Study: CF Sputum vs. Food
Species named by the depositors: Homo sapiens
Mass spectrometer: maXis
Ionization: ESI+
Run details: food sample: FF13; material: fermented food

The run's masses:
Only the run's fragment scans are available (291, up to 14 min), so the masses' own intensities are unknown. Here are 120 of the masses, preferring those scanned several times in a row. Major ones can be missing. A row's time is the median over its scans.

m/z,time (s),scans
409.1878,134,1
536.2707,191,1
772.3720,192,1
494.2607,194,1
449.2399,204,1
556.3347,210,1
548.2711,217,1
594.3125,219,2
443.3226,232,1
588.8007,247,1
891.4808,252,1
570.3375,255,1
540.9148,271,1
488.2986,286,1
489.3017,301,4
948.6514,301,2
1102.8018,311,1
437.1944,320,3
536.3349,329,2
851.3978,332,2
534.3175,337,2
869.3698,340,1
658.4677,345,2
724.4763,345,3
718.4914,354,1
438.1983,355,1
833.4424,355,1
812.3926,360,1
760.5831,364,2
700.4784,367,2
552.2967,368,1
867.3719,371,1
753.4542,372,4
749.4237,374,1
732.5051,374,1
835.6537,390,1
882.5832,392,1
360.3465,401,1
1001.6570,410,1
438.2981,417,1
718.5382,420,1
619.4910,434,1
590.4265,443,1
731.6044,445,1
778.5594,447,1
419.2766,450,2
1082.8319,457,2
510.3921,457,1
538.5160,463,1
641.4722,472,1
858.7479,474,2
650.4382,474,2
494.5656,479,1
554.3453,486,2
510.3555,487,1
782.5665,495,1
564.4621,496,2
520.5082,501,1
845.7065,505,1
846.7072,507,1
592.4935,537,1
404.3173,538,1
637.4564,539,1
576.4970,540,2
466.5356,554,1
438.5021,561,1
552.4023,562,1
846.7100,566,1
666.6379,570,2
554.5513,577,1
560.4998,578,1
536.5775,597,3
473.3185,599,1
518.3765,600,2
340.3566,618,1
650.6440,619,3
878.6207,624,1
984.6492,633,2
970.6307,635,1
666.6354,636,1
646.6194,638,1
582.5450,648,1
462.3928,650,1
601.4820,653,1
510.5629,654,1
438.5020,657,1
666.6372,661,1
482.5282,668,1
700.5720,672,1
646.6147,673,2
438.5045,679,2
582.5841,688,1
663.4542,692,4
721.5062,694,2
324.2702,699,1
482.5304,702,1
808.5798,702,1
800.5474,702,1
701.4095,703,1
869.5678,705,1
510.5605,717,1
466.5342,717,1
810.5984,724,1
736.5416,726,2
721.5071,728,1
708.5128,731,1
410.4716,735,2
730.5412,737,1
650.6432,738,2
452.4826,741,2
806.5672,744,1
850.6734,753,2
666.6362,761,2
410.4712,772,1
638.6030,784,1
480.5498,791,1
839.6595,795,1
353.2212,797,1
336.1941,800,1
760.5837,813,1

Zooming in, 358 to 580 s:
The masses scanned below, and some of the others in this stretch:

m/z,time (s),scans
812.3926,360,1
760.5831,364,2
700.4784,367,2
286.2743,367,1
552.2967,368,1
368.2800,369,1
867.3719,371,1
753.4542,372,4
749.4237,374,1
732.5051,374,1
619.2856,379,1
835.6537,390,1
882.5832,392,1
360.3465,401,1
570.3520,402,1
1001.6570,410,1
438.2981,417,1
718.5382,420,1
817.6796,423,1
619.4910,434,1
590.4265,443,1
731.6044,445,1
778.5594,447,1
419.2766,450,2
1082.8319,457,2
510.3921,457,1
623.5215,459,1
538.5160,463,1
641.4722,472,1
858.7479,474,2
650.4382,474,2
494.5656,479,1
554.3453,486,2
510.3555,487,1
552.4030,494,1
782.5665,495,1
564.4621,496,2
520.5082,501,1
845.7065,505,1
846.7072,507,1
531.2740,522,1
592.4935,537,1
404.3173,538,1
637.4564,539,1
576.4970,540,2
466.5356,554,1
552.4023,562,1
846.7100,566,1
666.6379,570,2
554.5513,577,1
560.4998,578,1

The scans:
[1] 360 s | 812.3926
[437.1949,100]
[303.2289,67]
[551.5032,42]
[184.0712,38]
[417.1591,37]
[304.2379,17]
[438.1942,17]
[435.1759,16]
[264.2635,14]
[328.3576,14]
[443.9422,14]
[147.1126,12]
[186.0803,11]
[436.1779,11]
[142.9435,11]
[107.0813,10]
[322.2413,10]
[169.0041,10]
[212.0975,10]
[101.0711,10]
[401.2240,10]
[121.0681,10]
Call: Fragments with one fitting formula: 147.1126 C6H15N2O2+, 107.0813 C3H11N2O2+, 101.0711 C4H9N2O+. Formula: undetermined. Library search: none.

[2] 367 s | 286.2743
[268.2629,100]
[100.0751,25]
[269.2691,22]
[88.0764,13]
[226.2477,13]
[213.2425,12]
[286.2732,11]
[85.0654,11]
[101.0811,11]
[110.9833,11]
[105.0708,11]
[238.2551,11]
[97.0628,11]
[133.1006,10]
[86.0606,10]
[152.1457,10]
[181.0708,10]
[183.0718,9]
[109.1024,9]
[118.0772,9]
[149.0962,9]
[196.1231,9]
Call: The ion is C17H36NO2+. Estimated probability 0.98.

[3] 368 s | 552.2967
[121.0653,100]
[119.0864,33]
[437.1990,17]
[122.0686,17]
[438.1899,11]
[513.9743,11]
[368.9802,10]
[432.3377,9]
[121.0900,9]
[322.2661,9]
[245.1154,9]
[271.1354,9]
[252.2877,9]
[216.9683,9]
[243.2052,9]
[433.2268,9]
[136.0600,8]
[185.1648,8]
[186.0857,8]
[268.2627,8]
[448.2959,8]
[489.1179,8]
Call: Fragments with one fitting formula: 121.0653 C8H9O+, 119.0864 C9H11+. Formula: undetermined. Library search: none.

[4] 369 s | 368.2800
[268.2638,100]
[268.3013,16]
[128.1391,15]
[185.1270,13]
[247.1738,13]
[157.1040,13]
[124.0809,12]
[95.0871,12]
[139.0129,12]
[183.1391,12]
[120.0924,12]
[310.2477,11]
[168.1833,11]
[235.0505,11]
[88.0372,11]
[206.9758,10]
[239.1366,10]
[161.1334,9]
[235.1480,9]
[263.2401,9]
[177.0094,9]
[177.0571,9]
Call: The ion is C21H38NO4+.

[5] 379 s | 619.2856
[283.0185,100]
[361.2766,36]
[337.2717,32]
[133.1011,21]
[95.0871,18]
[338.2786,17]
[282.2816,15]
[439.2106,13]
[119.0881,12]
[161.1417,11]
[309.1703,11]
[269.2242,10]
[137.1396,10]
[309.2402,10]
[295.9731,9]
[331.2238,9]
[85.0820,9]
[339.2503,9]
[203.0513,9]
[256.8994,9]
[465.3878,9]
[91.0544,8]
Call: Fragments with one fitting formula: 133.1011 C10H13+, 91.0544 C7H7+. Formula: undetermined. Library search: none.

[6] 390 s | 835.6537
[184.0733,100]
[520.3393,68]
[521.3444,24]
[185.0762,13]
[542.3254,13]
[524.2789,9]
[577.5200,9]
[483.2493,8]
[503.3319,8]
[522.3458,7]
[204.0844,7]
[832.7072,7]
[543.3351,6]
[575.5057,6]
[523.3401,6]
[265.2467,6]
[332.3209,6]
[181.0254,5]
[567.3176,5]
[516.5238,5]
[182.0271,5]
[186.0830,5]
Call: A weak lead: PS O-39:1, C45H88NO9P, [M+NH4]+. Estimated probability 0.62.

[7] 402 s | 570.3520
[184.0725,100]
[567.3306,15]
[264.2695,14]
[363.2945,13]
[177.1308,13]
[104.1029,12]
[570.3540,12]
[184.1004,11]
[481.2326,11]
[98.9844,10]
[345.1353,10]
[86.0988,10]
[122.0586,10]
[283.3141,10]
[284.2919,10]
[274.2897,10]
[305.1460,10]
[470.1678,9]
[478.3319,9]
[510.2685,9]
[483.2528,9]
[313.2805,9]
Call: A weak lead: LPC 22:5, C30H52NO7P, [M+H]+. A better scan would help confirm this. Estimated probability 0.51.

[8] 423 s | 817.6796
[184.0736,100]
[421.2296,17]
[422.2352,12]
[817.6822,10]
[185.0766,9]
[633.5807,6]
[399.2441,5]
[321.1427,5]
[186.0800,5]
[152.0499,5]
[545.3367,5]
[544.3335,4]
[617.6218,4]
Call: Tentative composition C46H94N2O7P+. Estimated probability 0.74.

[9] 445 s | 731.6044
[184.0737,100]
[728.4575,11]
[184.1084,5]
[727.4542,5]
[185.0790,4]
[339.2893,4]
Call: Fragments are those of a sphingomyelin. Mass fits SM 36:1;O2, C41H83N2O6P, as [M+H]+. Only the total of carbons and double bonds is known.

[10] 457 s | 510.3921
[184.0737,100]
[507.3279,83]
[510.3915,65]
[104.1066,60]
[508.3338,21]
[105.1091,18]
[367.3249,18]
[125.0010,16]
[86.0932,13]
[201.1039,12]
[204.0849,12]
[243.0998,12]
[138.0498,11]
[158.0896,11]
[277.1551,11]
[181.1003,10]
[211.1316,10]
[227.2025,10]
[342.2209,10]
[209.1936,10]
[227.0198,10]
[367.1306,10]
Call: The ion is C26H57NO6P+.

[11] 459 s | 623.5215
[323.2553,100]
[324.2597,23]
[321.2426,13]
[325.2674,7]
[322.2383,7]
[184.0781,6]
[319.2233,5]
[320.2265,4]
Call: The ion is C36H72NaO6+. Estimated probability 0.94.

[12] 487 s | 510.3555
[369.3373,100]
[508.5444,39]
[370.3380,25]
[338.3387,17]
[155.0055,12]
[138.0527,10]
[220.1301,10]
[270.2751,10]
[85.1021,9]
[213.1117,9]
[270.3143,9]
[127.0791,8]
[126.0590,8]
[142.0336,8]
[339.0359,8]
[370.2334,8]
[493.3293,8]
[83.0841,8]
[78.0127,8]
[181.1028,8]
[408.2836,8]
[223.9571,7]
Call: lysophosphatidylethanolamine; LPE 20:0; C25H52NO7P; [M+H]+.

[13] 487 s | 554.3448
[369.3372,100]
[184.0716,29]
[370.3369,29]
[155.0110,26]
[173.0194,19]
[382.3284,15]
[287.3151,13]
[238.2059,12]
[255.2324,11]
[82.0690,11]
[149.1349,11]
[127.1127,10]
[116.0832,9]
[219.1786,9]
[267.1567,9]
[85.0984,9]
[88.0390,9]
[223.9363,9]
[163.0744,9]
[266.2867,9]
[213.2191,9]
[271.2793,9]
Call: The ion is C26H53NO9P+. Estimated probability 0.97.

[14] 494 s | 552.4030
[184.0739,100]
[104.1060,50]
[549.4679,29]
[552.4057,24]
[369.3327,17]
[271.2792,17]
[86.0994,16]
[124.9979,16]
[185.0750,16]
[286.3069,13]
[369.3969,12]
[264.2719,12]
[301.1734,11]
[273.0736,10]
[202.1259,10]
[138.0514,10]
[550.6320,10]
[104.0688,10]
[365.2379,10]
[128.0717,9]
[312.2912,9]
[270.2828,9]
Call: [M+H]+ of LPC 20:0, C28H58NO7P (rule-based lipid annotation).

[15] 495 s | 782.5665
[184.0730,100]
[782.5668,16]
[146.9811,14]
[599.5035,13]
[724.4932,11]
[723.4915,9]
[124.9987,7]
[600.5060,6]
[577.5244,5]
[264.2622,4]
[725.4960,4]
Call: The ion is C42H82NNaO8P+. Estimated probability 0.97.

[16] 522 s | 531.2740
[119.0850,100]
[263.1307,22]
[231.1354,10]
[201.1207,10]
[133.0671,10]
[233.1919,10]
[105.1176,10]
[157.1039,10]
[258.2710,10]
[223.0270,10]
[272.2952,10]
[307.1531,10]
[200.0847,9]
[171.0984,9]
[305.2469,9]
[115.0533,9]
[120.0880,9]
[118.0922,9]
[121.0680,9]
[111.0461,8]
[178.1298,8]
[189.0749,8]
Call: Fragments with one fitting formula: 119.0850 C9H11+. Formula: undetermined. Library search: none.

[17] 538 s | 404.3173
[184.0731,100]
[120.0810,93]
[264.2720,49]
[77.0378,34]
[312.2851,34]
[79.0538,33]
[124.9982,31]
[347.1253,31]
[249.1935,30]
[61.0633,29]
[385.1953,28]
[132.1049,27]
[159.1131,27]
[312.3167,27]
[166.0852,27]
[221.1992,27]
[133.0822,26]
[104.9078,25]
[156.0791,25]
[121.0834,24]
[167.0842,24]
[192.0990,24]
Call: Fragments with one fitting formula: 159.1131 C7H15N2O2+, 120.0810 C8H10N+, 79.0538 C6H7+. Possible markers: 120.0810 (phenylalanine immonium). Formula: undetermined. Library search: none.

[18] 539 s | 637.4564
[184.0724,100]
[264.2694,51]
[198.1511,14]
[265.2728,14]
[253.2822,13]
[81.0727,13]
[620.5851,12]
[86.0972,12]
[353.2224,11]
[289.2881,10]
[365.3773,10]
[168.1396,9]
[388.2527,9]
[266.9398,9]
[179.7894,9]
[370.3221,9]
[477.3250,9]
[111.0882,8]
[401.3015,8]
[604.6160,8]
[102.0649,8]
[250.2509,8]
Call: A weak lead: PC 24:1, C32H62NO8P, [M+NH4]+. Estimated probability 0.57.

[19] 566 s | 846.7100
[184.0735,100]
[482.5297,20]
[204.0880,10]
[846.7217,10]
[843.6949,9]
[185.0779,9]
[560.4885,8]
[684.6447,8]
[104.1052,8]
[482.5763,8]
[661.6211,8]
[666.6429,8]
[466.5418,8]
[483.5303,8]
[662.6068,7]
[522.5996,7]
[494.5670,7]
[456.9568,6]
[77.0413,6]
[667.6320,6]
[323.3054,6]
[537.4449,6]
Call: Tentative composition C48H98N2O7P+. The selected precursor is its M+1 isotope peak. Estimated probability 0.68.

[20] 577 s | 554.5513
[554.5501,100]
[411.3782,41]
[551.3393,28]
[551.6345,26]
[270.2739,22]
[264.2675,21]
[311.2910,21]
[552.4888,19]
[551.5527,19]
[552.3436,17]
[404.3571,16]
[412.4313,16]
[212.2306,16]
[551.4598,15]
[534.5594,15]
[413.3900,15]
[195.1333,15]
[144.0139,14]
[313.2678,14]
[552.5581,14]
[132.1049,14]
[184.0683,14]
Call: Tentative composition C35H72NO3+. A better scan would help confirm this. Some main peaks are unassigned, so the spectrum may be mixed.

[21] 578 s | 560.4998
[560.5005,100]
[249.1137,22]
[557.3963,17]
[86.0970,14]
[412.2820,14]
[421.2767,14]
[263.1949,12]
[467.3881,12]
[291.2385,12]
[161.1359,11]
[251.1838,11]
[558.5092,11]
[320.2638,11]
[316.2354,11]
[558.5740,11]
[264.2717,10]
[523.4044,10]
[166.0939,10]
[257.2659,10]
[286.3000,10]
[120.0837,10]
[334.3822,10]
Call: Tentative composition C34H67NNaO3+. This ion alone may not settle the call.

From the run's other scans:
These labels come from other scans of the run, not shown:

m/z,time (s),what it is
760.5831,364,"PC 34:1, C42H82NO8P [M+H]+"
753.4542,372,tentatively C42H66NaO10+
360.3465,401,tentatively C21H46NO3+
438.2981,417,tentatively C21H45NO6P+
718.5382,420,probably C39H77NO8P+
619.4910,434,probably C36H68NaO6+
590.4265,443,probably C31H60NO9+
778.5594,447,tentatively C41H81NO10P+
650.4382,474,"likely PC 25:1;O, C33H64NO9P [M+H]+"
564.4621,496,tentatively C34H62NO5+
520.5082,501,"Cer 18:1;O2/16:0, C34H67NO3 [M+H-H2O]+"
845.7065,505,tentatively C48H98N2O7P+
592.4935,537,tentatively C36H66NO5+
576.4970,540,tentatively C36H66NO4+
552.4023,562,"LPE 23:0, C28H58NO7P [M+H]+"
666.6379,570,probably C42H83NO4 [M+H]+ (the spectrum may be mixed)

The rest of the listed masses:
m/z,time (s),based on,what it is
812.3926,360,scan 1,unassigned
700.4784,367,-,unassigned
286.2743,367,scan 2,C17H36NO2+
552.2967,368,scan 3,unassigned
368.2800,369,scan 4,probably C21H38NO4+
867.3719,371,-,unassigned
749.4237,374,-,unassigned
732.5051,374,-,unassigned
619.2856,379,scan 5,unassigned
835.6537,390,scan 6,"tentatively PS O-39:1, C45H88NO9P [M+NH4]+"
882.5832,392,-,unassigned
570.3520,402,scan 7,"tentatively LPC 22:5, C30H52NO7P [M+H]+"
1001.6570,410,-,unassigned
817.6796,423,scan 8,tentatively C46H94N2O7P+
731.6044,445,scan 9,"SM 36:1;O2, C41H83N2O6P [M+H]+"
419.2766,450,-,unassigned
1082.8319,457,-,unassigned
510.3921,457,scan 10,probably C26H57NO6P+
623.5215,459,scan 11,C36H72NaO6+
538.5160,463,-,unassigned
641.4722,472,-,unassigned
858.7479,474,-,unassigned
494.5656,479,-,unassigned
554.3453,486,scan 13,C26H53NO9P+
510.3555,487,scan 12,"LPE 20:0, C25H52NO7P [M+H]+"
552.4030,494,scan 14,"LPC 20:0, C28H58NO7P [M+H]+"
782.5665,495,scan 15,C42H82NNaO8P+
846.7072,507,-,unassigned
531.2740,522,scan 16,unassigned
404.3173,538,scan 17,unassigned
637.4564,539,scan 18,"tentatively PC 24:1, C32H62NO8P [M+NH4]+"
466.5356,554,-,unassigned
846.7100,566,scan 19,perhaps an isotope peak of C48H98N2O7P+
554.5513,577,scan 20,tentatively C35H72NO3+ (the spectrum may be mixed)
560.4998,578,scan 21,tentatively C34H67NNaO3+